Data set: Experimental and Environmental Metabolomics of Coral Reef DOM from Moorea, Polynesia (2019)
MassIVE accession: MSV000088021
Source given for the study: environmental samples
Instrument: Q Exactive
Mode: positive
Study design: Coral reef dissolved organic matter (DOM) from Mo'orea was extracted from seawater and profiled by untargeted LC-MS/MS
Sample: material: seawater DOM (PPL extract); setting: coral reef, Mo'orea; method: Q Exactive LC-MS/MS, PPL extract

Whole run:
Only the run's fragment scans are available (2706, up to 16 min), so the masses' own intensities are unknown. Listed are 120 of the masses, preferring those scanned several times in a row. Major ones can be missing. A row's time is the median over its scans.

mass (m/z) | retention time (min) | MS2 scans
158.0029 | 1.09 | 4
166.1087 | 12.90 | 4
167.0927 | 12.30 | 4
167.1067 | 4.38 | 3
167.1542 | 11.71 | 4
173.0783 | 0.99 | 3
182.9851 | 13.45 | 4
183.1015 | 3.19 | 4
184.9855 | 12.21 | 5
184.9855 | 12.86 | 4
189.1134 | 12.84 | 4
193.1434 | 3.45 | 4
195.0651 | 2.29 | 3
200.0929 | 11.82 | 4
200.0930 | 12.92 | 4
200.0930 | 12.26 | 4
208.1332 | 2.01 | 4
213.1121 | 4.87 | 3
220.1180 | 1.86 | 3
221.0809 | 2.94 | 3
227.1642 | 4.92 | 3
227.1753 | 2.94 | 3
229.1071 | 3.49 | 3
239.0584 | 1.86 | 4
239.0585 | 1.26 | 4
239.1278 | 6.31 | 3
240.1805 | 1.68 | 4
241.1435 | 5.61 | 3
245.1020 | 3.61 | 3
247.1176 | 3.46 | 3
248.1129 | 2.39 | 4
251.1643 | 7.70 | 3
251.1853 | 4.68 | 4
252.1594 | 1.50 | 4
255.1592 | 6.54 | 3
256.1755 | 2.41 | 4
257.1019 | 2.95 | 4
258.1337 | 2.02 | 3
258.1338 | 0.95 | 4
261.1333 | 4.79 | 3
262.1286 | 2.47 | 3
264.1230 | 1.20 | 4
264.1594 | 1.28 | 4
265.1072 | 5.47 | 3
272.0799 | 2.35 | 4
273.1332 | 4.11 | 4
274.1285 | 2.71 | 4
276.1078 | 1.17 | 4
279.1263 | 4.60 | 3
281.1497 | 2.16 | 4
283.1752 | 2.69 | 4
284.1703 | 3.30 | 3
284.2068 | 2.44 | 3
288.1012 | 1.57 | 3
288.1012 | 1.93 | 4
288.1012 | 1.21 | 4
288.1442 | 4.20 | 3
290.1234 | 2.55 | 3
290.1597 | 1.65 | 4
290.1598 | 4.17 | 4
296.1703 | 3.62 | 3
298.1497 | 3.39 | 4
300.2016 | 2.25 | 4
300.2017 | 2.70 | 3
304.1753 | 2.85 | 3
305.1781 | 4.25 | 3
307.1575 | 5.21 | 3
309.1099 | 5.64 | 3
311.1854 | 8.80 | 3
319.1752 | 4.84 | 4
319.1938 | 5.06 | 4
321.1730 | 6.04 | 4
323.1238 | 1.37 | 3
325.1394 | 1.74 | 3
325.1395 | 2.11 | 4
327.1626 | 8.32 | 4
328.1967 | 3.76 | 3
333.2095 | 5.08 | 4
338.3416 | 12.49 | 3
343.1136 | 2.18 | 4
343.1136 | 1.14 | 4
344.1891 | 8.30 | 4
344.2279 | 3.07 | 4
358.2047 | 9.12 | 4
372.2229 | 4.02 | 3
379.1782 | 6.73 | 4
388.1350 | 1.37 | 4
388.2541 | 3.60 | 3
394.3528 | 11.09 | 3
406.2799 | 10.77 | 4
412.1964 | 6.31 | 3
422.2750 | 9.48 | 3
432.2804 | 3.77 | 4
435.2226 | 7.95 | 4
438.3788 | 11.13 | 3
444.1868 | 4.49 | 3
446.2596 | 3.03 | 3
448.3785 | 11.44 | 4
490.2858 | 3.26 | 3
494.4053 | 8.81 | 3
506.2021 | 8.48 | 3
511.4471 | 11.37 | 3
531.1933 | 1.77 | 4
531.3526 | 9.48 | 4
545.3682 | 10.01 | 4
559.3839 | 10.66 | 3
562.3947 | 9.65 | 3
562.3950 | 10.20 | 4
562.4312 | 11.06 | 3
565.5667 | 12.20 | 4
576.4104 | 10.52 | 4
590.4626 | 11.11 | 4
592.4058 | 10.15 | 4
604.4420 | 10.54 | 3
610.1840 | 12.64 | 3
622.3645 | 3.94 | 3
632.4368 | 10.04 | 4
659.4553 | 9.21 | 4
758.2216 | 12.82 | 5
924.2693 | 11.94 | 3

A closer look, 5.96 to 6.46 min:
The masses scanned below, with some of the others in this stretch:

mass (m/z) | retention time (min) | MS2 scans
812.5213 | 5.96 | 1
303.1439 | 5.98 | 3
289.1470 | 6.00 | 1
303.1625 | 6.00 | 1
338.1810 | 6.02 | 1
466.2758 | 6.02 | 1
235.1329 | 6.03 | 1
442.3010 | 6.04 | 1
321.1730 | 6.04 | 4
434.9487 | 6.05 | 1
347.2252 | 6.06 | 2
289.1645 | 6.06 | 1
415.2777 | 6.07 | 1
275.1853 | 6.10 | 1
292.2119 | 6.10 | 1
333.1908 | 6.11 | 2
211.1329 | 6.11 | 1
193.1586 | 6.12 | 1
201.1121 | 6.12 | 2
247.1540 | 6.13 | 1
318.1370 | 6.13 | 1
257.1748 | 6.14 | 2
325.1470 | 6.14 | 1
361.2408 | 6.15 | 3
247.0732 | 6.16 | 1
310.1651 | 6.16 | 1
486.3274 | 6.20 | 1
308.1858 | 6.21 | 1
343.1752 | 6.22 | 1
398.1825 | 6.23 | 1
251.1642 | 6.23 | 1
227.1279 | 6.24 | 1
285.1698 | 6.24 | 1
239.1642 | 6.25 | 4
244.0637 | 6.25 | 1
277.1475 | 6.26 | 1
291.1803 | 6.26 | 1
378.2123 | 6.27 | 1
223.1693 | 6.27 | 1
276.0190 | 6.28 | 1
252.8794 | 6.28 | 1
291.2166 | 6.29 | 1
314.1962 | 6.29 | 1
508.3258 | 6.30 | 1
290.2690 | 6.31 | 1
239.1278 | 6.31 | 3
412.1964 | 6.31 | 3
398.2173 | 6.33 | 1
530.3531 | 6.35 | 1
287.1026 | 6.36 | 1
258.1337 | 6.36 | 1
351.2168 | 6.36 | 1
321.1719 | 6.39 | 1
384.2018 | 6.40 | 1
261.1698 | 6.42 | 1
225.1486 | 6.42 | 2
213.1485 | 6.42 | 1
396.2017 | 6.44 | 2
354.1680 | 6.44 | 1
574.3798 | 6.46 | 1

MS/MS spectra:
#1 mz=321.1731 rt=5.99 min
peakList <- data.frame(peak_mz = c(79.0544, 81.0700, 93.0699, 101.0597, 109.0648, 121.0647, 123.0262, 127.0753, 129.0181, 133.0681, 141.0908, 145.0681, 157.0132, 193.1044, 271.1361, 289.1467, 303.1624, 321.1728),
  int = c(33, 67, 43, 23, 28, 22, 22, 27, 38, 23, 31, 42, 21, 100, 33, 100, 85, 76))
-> Precursor loses H2O to 303.1624, CH4O to 289.1467. Formula candidates: C15H29O5S+, score 0.83. The first would be C15H28O5S as [M+H]+. Assuming C15H29O5S+: assigned product ions: 303.1624 C15H27O4S+, 289.1467 C14H25O4S+, 271.1361 C14H23O3S+, 193.1044 C12H17S+, 145.0681 C7H13OS+, 141.0908 C8H13O2+, 133.0681 C6H13OS+, 129.0181 C5H5O4+, 127.0753 C7H11O2+, 123.0262 C7H7S+, 121.0647 C8H9O+, 109.0648 C7H9O+, 101.0597 C5H9O2+, 93.0699 C7H9+, 81.0700 C6H9+, 79.0544 C6H7+. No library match.

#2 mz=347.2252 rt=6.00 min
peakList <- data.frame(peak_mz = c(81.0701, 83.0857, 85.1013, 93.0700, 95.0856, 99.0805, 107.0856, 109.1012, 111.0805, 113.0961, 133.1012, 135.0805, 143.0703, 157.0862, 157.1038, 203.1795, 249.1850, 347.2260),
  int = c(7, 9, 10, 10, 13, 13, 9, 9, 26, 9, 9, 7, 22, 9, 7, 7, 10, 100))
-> Low-mass fragments fit 157.0862 C8H13O3+, 143.0703 C7H11O3+, 135.0805 C9H11O+, 133.1012 C10H13+, 113.0961 C7H13O+, 111.0805 C7H11O+, 109.1012 C8H13+, 107.0856 C8H11+, 99.0805 C6H11O+, 95.0856 C7H11+, 93.0700 C7H9+, 85.1013 C6H13+, 83.0857 C6H11+, 81.0701 C6H9+. Formula candidates: C18H35O4S+, score 0.41. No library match.

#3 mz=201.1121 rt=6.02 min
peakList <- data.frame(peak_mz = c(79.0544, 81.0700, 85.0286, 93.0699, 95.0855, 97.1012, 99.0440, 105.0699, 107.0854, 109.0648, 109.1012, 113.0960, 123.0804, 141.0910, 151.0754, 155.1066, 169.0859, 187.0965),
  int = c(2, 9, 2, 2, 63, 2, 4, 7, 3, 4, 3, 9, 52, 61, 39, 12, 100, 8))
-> C10H17O4+; most likely C10H16O4 as [M+H]+. No structure assigned. Confidence 0.85.
Assigned peaks: 81.0700 C6H9+; 95.0855 C7H11+; 105.0699 C8H9+; 113.0960 C7H13O+ (C3H4O3 lost); 123.0804 C8H11O+ (C2H6O3 lost); 141.0910 C8H13O2+ (C2H4O2 lost); 151.0754 C9H11O2+; 155.1066 C9H15O2+ (CH2O2 lost); 169.0859 C9H13O3+ (CH4O lost); 187.0965 C9H15O4+ (CH2 lost)

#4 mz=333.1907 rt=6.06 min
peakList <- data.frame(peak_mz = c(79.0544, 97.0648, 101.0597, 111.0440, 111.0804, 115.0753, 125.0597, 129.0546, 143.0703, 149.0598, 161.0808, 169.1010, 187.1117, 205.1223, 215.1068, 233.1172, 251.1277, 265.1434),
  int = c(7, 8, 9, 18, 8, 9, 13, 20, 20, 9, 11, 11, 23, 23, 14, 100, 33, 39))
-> C16H29O7+; most likely C16H28O7 as [M+H]+. No structure assigned. Confidence 0.99.
Assigned peaks: 79.0544 C6H7+; 97.0648 C6H9O+; 101.0597 C5H9O2+; 111.0440 C6H7O2+; 111.0804 C7H11O+; 115.0753 C6H11O2+; 125.0597 C7H9O2+; 129.0546 C6H9O3+; 143.0703 C7H11O3+; 149.0598 C9H9O2+; 161.0808 C7H13O4+; 169.1010 C13H13+; 187.1117 C13H15O+; 205.1223 C13H17O2+; 215.1068 C14H15O2+; 233.1172 C14H17O3+; 251.1277 C14H19O4+; 265.1434 C15H21O4+

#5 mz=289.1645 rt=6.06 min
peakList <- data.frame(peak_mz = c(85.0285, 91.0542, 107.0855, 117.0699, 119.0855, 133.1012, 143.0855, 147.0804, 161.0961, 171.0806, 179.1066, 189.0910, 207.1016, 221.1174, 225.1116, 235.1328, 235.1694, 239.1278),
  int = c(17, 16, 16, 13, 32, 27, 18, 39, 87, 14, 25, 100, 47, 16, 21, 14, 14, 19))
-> C14H25O6+; most likely C14H24O6 as [M+H]+. No structure assigned. Confidence 0.95.
Assigned peaks: 85.0285 C4H5O2+; 91.0542 C7H7+; 107.0855 C8H11+; 117.0699 C9H9+; 119.0855 C9H11+; 133.1012 C10H13+; 143.0855 C11H11+; 147.0804 C10H11O+; 161.0961 C11H13O+; 171.0806 C12H11O+; 179.1066 C11H15O2+; 189.0910 C12H13O2+; 207.1016 C12H15O3+; 221.1174 C13H17O3+; 225.1116 C12H17O4+; 235.1328 C14H19O3+ (3 H2O lost); 239.1278 C13H19O4+

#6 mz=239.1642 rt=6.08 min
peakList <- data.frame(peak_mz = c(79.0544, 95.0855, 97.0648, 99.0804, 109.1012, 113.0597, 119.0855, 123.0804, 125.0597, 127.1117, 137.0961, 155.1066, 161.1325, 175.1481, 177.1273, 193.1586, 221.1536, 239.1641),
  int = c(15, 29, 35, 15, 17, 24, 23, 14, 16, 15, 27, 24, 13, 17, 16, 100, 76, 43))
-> Ion formula C14H23O3+; adduct and structure open. Confidence 1.00.
Assigned peaks: 79.0544 C6H7+; 95.0855 C7H11+; 97.0648 C6H9O+; 99.0804 C6H11O+; 109.1012 C8H13+; 113.0597 C6H9O2+; 119.0855 C9H11+; 123.0804 C8H11O+; 125.0597 C7H9O2+; 127.1117 C8H15O+; 137.0961 C9H13O+; 155.1066 C9H15O2+ (C5H8O lost); 161.1325 C12H17+ (C2H6O3 lost); 175.1481 C13H19+ (CH2O2 + H2O lost); 177.1273 C12H17O+ (C2H6O2 lost); 193.1586 C13H21O+ (CH2O2 lost); 221.1536 C14H21O2+ (H2O lost); 239.1641 precursor

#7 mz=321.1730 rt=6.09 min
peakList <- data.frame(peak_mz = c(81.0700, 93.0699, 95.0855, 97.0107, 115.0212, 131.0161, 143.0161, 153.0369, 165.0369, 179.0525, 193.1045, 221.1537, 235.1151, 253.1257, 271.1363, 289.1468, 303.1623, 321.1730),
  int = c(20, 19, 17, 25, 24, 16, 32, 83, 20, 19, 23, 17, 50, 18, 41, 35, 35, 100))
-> Precursor loses H2O to 303.1623, CH4O to 289.1468. Formula candidates: C15H29O5S+, score 0.81. The first would be C15H28O5S as [M+H]+. Assuming C15H29O5S+: assigned product ions: 303.1623 C15H27O4S+, 289.1468 C14H25O4S+, 271.1363 C14H23O3S+, 253.1257 C14H21O2S+, 235.1151 C14H19OS+, 221.1537 C14H21O2+, 193.1045 C12H17S+, 165.0369 C9H9OS+, 153.0369 C8H9OS+, 143.0161 C6H7O2S+, 131.0161 C5H7O2S+, 115.0212 C5H7OS+, 97.0107 C5H5S+, 95.0855 C7H11+, 93.0699 C7H9+, 81.0700 C6H9+. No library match.

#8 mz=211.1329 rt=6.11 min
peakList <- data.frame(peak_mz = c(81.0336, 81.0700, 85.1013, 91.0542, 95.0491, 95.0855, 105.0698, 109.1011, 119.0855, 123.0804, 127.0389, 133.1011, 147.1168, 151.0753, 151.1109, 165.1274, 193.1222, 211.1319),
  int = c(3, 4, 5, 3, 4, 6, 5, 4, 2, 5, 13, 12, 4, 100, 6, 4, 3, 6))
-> Ion formula C12H19O3+; adduct and structure open. Confidence 1.00.
Assigned peaks: 81.0700 C6H9+; 85.1013 C6H13+; 95.0491 C6H7O+; 95.0855 C7H11+; 105.0698 C8H9+; 123.0804 C8H11O+ (C4H8O2 lost); 127.0389 C6H7O3+ (C6H12 lost); 133.1011 C10H13+ (C2H6O3 lost); 147.1168 C11H15+ (CH2O2 + H2O lost); 151.0753 C9H11O2+ (C3H8O lost); 151.1109 C10H15O+ (C2H4O2 lost); 211.1319 precursor

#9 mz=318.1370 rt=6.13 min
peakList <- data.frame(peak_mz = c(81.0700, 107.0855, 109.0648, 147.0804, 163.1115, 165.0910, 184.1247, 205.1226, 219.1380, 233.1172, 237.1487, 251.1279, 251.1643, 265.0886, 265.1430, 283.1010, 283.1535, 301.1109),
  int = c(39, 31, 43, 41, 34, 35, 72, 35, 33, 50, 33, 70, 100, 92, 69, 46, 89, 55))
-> Tentative composition C14H24NO5S+. A better scan would help confirm this. Confidence 0.80.
Assigned peaks: 81.0700 C6H9+; 107.0855 C8H11+; 109.0648 C7H9O+; 147.0804 C10H11O+; 163.1115 C11H15O+; 165.0910 C10H13O2+; 205.1226 C13H17O2+; 219.1380 C14H19O2+; 233.1172 C14H17O3+; 237.1487 C14H21O3+ (H3NO2S lost); 251.1279 C14H19O4+; 265.0886 C14H17O3S+ (2 H2O + NH3 lost); 283.1010 C14H19O4S+ (H2O + NH3 lost); 301.1109 C14H21O5S+ (NH3 lost)

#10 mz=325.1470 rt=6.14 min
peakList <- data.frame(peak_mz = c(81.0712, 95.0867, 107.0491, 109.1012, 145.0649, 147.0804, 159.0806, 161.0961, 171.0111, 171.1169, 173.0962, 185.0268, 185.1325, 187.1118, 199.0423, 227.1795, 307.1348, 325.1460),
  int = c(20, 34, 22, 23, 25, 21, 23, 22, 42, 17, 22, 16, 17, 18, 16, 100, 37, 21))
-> Low-mass fragments fit 171.1169 C13H15+, 109.1012 C8H13+, 107.0491 C7H7O+. No formula scored well. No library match.

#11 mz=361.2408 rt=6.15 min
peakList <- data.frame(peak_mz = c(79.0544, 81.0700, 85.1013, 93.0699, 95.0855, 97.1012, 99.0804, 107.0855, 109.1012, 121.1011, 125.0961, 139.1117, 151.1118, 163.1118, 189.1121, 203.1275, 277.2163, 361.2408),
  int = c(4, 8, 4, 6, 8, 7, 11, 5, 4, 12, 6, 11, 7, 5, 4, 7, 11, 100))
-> Formula candidates: C19H37O4S+, score 0.58. The first would be C19H36O4S as [M+H]+. Assuming C19H37O4S+: assigned product ions: 277.2163 C18H29O2+, 203.1275 C10H19O4+, 189.1121 C9H17O4+, 163.1118 C11H15O+, 151.1118 C10H15O+, 139.1117 C9H15O+, 125.0961 C8H13O+, 109.1012 C8H13+, 107.0855 C8H11+, 99.0804 C6H11O+, 97.1012 C7H13+, 95.0855 C7H11+, 93.0699 C7H9+, 85.1013 C6H13+, 81.0700 C6H9+, 79.0544 C6H7+. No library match.

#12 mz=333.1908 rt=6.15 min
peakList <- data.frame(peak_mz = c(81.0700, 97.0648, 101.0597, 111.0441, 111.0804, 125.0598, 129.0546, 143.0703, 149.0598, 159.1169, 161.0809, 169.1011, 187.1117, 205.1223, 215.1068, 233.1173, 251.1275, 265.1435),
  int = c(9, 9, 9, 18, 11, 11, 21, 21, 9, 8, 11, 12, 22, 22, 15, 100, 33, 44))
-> C16H29O7+; most likely C16H28O7 as [M+H]+. No structure assigned. Confidence 0.99.
Assigned peaks: 81.0700 C6H9+; 97.0648 C6H9O+; 101.0597 C5H9O2+; 111.0441 C6H7O2+; 111.0804 C7H11O+; 125.0598 C7H9O2+; 129.0546 C6H9O3+; 143.0703 C7H11O3+; 149.0598 C9H9O2+; 159.1169 C12H15+; 161.0809 C7H13O4+; 169.1011 C13H13+; 187.1117 C13H15O+; 205.1223 C13H17O2+; 215.1068 C14H15O2+; 233.1173 C14H17O3+; 251.1275 C14H19O4+; 265.1435 C15H21O4+

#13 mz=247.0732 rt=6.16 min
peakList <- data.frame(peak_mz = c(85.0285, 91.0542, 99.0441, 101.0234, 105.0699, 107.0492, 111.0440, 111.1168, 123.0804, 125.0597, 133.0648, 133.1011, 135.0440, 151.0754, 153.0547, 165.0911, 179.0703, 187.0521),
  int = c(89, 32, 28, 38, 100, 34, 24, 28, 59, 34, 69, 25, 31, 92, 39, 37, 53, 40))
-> Precursor loses C2H4O2 to 187.0521. Low-mass fragments fit 165.0911 C10H13O2+, 153.0547 C8H9O3+, 151.0754 C9H11O2+, 133.1011 C10H13+, 125.0597 C7H9O2+, 123.0804 C8H11O+, 111.1168 C8H15+, 111.0440 C6H7O2+, 107.0492 C7H7O+, 105.0699 C8H9+, 101.0234 C4H5O3+, 99.0441 C5H7O2+, 91.0542 C7H7+, 85.0285 C4H5O2+. Formula candidates: C11H16ClO4+, score 0.17. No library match.

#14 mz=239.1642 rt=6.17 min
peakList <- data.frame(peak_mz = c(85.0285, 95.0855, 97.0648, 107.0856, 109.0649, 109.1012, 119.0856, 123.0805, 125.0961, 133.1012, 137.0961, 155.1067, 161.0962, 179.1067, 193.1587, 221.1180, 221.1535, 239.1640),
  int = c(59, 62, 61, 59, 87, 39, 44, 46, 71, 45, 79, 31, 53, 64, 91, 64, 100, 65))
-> Ion formula C14H23O3+; adduct and structure open. Confidence 1.00.
Assigned peaks: 85.0285 C4H5O2+; 95.0855 C7H11+; 97.0648 C6H9O+; 107.0856 C8H11+; 109.0649 C7H9O+; 109.1012 C8H13+; 119.0856 C9H11+; 123.0805 C8H11O+; 125.0961 C8H13O+; 133.1012 C10H13+; 137.0961 C9H13O+; 155.1067 C9H15O2+ (C5H8O lost); 161.0962 C11H13O+; 179.1067 C11H15O2+ (C3H8O lost); 193.1587 C13H21O+ (CH2O2 lost); 221.1535 C14H21O2+ (H2O lost); 239.1640 precursor

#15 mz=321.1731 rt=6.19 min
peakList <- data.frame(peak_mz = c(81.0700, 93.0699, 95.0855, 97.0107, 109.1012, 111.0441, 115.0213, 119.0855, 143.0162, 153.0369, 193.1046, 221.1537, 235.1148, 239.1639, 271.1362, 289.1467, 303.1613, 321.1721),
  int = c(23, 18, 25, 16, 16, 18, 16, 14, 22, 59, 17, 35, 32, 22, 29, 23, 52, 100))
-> Precursor loses CH4O to 289.1467. Low-mass fragments fit 119.0855 C9H11+, 111.0441 C6H7O2+, 109.1012 C8H13+, 95.0855 C7H11+, 93.0699 C7H9+, 81.0700 C6H9+. No formula scored well. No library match.

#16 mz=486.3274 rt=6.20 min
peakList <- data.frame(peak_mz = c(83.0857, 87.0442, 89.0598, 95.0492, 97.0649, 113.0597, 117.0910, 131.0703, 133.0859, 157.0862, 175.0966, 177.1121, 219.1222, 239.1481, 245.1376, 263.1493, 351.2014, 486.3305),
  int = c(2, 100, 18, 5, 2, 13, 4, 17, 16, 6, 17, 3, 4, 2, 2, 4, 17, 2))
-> C22H48NO10+; most likely C22H44O10 as [M+NH4]+. No structure assigned. Confidence 0.97.
Assigned peaks: 87.0442 C4H7O2+; 89.0598 C4H9O2+; 95.0492 C6H7O+; 113.0597 C6H9O2+; 131.0703 C6H11O3+; 133.0859 C6H13O3+; 157.0862 C8H13O3+; 175.0966 C8H15O4+; 486.3305 precursor

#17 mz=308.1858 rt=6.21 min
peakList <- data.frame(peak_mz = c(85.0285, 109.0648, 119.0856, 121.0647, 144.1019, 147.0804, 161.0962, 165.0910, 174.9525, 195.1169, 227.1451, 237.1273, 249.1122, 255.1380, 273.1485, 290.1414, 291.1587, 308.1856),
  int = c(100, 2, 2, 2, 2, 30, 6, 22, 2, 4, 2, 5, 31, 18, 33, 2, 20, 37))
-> Ion formula C17H26NO4+; adduct and structure open. Confidence 1.00.
Assigned peaks: 85.0285 C4H5O2+; 147.0804 C10H11O+; 161.0962 C11H13O+; 165.0910 C10H13O2+; 195.1169 C15H15+; 237.1273 C17H17O+; 249.1122 C14H17O4+ (C3H9N lost); 255.1380 C17H19O2+ (2 H2O + NH3 lost); 273.1485 C17H21O3+ (H2O + NH3 lost); 291.1587 C17H23O4+ (NH3 lost); 308.1856 precursor

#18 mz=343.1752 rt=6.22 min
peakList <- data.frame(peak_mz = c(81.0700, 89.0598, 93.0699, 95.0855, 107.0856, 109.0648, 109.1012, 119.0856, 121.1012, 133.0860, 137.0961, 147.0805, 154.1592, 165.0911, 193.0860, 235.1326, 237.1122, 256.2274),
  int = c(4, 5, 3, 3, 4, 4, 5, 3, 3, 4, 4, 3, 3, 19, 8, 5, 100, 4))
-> C17H27O7+; most likely C17H26O7 as [M+H]+. No structure assigned. Confidence 0.81.
Assigned peaks: 89.0598 C4H9O2+; 109.1012 C8H13+; 137.0961 C9H13O+; 165.0911 C10H13O2+; 193.0860 C11H13O3+; 235.1326 C14H19O3+; 237.1122 C13H17O4+

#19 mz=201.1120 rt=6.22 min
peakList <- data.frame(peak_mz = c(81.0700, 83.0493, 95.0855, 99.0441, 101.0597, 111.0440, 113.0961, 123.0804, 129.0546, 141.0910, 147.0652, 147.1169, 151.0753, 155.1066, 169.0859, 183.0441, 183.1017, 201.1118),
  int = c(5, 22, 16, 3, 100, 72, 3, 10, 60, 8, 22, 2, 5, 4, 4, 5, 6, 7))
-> Ion formula C10H17O4+; adduct and structure open. Confidence 1.00.
Assigned peaks: 81.0700 C6H9+; 83.0493 C5H7O+; 95.0855 C7H11+; 101.0597 C5H9O2+; 111.0440 C6H7O2+ (C4H10O2 lost); 123.0804 C8H11O+ (C2H6O3 lost); 129.0546 C6H9O3+ (C4H8O lost); 141.0910 C8H13O2+ (C2H4O2 lost); 147.0652 C6H11O4+ (C4H6 lost); 151.0753 C9H11O2+; 169.0859 C9H13O3+ (CH4O lost); 183.1017 C10H15O3+ (H2O lost); 201.1118 precursor

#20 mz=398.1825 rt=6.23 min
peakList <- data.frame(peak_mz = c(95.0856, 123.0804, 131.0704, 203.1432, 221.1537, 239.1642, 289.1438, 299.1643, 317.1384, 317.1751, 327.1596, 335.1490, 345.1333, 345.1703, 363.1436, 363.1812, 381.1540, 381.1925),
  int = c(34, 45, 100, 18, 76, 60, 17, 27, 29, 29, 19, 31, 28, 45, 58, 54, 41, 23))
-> C19H28NO8+; most likely C19H24O8 as [M+NH4]+. No structure assigned. A better scan would help confirm this. Confidence 0.71.
Assigned peaks: 95.0856 C7H11+; 123.0804 C8H11O+; 131.0704 C6H11O3+; 203.1432 C14H19O+; 221.1537 C14H21O2+; 239.1642 C14H23O3+; 289.1438 C17H21O4+; 317.1384 C18H21O5+; 335.1490 C18H23O6+ (CH5NO2 lost); 345.1333 C19H21O6+ (2 H2O + NH3 lost); 363.1436 C19H23O7+ (H2O + NH3 lost); 381.1540 C19H25O8+ (NH3 lost)

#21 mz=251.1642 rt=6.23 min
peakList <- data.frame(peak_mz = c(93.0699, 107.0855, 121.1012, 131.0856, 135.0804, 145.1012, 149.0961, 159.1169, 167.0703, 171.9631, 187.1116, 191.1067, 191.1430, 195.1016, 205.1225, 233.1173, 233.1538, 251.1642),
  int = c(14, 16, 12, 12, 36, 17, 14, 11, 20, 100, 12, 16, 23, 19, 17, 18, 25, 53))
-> C15H23O3+; most likely C15H22O3 as [M+H]+. No structure assigned. Confidence 0.73.
Assigned peaks: 93.0699 C7H9+; 107.0855 C8H11+; 131.0856 C10H11+; 135.0804 C9H11O+; 145.1012 C11H13+; 149.0961 C10H13O+; 159.1169 C12H15+ (C3H8O3 lost); 167.0703 C9H11O3+ (C6H12 lost); 187.1116 C13H15O+; 191.1067 C12H15O2+ (C3H8O lost); 191.1430 C13H19O+ (C2H4O2 lost); 195.1016 C11H15O3+ (C4H8 lost); 205.1225 C13H17O2+ (C2H6O lost); 233.1538 C15H21O2+ (H2O lost); 251.1642 precursor

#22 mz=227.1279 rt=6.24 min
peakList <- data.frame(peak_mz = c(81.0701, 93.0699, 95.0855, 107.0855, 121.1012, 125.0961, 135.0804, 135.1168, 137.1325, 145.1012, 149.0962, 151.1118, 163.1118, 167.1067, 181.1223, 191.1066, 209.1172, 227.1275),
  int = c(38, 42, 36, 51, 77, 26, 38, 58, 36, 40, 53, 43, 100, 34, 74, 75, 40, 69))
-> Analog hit: 7,8-dihydroxy-3,5,7-trimethyl-8,8a-dihydro-1H-isochromen-6(7H)-one | CC1=CC2=C(C)C(=O)C(C)(O)C(O)C2CO1 | [M+H]+ | delta +2.0157 | +H2. So [M+H]+ of C12H18O4. The link is tentative.
Assigned peaks: 81.0701 C6H9+; 93.0699 C7H9+; 95.0855 C7H11+; 107.0855 C8H11+; 125.0961 C8H13O+; 135.0804 C9H11O+ (C3H8O3 lost); 135.1168 C10H15+ (C2H4O4 lost); 145.1012 C11H13+; 149.0962 C10H13O+ (C2H6O3 lost); 151.1118 C10H15O+ (C2H4O3 lost); 163.1118 C11H15O+ (CH2O2 + H2O lost); 167.1067 C10H15O2+ (C2H4O2 lost); 181.1223 C11H17O2+ (CH2O2 lost); 191.1066 C12H15O2+ (2 H2O lost); 209.1172 C12H17O3+ (H2O lost); 227.1275 precursor

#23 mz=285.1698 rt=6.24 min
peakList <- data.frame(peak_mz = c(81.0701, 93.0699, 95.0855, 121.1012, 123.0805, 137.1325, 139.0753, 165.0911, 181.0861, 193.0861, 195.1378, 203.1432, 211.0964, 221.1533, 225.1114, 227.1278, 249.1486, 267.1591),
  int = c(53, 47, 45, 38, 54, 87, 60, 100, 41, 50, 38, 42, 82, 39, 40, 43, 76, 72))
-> Ion formula C15H25O5+; adduct and structure open. Confidence 1.00.
Assigned peaks: 81.0701 C6H9+; 93.0699 C7H9+; 95.0855 C7H11+; 123.0805 C8H11O+; 137.1325 C10H17+; 139.0753 C8H11O2+; 165.0911 C10H13O2+; 181.0861 C10H13O3+; 195.1378 C12H19O2+ (C3H6O3 lost); 203.1432 C14H19O+; 211.0964 C11H15O4+ (C4H10O lost); 221.1533 C14H21O2+ (CH2O2 + H2O lost); 225.1114 C12H17O4+ (C3H8O lost); 227.1278 C12H19O4+ (C3H6O lost); 249.1486 C15H21O3+ (2 H2O lost); 267.1591 C15H23O4+ (H2O lost)

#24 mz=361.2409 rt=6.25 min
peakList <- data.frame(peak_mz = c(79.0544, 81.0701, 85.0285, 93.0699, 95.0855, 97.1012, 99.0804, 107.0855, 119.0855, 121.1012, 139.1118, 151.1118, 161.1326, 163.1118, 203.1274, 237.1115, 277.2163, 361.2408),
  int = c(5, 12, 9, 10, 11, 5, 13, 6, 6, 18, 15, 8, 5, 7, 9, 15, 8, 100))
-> Low-mass fragments fit 161.1326 C12H17+, 151.1118 C10H15O+, 139.1118 C9H15O+, 119.0855 C9H11+, 107.0855 C8H11+, 99.0804 C6H11O+, 97.1012 C7H13+, 95.0855 C7H11+, 93.0699 C7H9+, 85.0285 C4H5O2+, 81.0701 C6H9+, 79.0544 C6H7+. No formula scored well. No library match.

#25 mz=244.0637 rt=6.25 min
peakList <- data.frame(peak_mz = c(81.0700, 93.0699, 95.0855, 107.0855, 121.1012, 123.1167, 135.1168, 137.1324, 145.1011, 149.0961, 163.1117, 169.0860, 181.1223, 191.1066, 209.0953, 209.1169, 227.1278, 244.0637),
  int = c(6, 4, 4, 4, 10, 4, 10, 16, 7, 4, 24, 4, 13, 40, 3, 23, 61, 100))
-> Low-mass fragments fit 169.0860 C9H13O3+, 149.0961 C10H13O+, 107.0855 C8H11+, 95.0855 C7H11+, 93.0699 C7H9+, 81.0700 C6H9+. No formula scored well. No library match.

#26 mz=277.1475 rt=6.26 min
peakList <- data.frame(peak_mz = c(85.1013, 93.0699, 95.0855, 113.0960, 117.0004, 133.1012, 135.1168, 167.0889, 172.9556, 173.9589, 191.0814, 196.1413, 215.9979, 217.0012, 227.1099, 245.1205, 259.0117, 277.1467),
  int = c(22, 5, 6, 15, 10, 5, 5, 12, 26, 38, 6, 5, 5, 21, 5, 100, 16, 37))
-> Precursor loses CH4O to 245.1205. Low-mass fragments fit 113.0960 C7H13O+, 95.0855 C7H11+, 93.0699 C7H9+, 85.1013 C6H13+. No formula scored well. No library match.

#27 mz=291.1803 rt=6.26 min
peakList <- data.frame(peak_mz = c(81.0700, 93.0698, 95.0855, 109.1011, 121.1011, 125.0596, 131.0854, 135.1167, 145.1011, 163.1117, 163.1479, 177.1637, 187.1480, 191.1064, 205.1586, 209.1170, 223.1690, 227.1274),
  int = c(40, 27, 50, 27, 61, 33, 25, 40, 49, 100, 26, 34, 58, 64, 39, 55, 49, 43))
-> Tentative composition C14H27O6+. Confidence 0.77.
Assigned peaks: 81.0700 C6H9+; 93.0698 C7H9+; 95.0855 C7H11+; 109.1011 C8H13+; 125.0596 C7H9O2+; 131.0854 C10H11+; 135.1167 C10H15+; 145.1011 C11H13+; 163.1117 C11H15O+; 163.1479 C12H19+; 177.1637 C13H21+; 191.1064 C12H15O2+; 209.1170 C12H17O3+; 227.1274 C12H19O4+

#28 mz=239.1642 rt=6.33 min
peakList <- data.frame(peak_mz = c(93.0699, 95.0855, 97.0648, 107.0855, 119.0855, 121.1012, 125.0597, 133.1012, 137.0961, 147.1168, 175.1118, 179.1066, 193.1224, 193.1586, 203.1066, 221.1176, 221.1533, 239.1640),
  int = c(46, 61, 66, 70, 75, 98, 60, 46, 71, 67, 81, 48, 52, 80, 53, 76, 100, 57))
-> Ion formula C14H23O3+; adduct and structure open. Confidence 0.99.
Assigned peaks: 93.0699 C7H9+; 95.0855 C7H11+; 97.0648 C6H9O+; 107.0855 C8H11+; 119.0855 C9H11+; 125.0597 C7H9O2+; 133.1012 C10H13+; 137.0961 C9H13O+; 147.1168 C11H15+ (C3H8O3 lost); 175.1118 C12H15O+; 179.1066 C11H15O2+ (C3H8O lost); 193.1224 C12H17O2+ (C2H6O lost); 193.1586 C13H21O+ (CH2O2 lost); 221.1533 C14H21O2+ (H2O lost); 239.1640 precursor

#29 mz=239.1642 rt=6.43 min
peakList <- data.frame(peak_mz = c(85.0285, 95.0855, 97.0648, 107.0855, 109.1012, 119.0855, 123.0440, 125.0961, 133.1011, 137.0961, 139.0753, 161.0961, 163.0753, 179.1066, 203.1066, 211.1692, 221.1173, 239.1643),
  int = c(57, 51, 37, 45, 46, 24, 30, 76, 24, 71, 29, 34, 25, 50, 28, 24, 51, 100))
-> Ion formula C14H23O3+; adduct and structure open. Confidence 0.99.
Assigned peaks: 85.0285 C4H5O2+; 95.0855 C7H11+; 97.0648 C6H9O+; 107.0855 C8H11+; 109.1012 C8H13+; 119.0855 C9H11+; 123.0440 C7H7O2+; 125.0961 C8H13O+; 133.1011 C10H13+; 137.0961 C9H13O+; 139.0753 C8H11O2+; 161.0961 C11H13O+; 179.1066 C11H15O2+ (C3H8O lost); 211.1692 C13H23O2+ (CO lost); 239.1643 precursor

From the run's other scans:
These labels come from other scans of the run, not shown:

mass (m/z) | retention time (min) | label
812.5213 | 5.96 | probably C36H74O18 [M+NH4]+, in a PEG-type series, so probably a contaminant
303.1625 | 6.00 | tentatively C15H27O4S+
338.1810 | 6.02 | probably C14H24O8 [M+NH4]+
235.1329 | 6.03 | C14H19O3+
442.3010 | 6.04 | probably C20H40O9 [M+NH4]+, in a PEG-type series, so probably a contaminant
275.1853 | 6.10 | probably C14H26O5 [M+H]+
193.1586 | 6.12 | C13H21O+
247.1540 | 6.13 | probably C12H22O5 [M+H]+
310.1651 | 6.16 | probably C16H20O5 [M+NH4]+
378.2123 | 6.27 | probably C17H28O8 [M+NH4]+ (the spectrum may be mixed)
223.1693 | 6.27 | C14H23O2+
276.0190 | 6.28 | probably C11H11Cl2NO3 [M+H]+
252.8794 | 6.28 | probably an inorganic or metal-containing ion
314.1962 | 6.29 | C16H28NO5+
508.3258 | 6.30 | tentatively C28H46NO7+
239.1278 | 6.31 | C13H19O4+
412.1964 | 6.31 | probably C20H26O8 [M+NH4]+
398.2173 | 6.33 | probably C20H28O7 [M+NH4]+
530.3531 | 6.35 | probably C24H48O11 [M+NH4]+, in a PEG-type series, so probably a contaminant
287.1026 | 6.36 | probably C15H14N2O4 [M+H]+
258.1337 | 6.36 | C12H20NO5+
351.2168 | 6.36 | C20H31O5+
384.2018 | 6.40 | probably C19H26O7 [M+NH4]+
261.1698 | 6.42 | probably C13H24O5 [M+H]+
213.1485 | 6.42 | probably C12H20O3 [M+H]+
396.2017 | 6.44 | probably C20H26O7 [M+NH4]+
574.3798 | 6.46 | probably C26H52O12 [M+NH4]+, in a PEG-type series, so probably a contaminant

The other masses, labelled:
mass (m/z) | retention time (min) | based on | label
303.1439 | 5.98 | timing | probably [M+H-H2O]+ of the molecule that gives 338.1810 (C14H24O8)
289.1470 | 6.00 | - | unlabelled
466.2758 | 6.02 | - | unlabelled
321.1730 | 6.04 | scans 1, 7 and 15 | unlabelled
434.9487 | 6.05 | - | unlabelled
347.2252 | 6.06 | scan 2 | unlabelled
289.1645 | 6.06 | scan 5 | probably C14H24O6 [M+H]+
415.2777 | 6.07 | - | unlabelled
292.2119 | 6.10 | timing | probably [M+NH4]+ of the molecule that gives 275.1853 (C14H26O5)
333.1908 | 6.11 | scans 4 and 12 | probably C16H28O7 [M+H]+
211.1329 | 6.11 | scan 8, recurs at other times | C12H19O3+ (perhaps background, or a peak's tail)
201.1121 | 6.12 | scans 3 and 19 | probably C10H16O4 [M+H]+
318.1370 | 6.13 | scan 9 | tentatively C14H24NO5S+
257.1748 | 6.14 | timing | probably [M+H-H2O]+ of the molecule that gives 275.1853 (C14H26O5)
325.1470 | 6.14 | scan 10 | unlabelled
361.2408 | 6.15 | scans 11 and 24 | unlabelled
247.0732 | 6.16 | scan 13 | unlabelled
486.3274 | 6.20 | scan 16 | probably C22H44O10 [M+NH4]+, in a PEG-type series, so probably a contaminant
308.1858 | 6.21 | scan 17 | C17H26NO4+
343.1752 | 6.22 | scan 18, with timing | probably [M+H-H2O]+ of the molecule that gives 378.2123 (C17H28O8)
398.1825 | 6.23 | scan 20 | probably C19H24O8 [M+NH4]+
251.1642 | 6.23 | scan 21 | probably C15H22O3 [M+H]+
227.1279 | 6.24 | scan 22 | probably C12H18O4 [M+H]+
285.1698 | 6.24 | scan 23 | C15H25O5+
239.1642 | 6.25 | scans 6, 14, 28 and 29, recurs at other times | C14H23O3+ (perhaps background, or a peak's tail)
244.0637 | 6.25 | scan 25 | unlabelled
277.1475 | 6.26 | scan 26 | unlabelled
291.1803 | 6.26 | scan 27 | tentatively C14H27O6+
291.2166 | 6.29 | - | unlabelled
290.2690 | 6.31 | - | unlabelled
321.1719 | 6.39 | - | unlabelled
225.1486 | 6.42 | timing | probably [M+H-2H2O]+ of the molecule that gives 261.1698 (C13H24O5)
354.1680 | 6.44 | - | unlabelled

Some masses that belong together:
- At 6.02 min, 2 masses probably come from one molecule, C14H24O8: 338.1810 [M+NH4]+ and 303.1439 [M+H-H2O]+.
- At 6.10 min, 3 masses probably come from one molecule, C14H26O5: 275.1853 [M+H]+, 292.2119 [M+NH4]+ and 257.1748 [M+H-H2O]+.
- At 6.27 min, 2 masses probably come from one molecule, C17H28O8: 378.2123 [M+NH4]+ and 343.1752 [M+H-H2O]+.
- At 6.42 min, 2 masses probably come from one molecule, C13H24O5: 261.1698 [M+H]+ and 225.1486 [M+H-2H2O]+.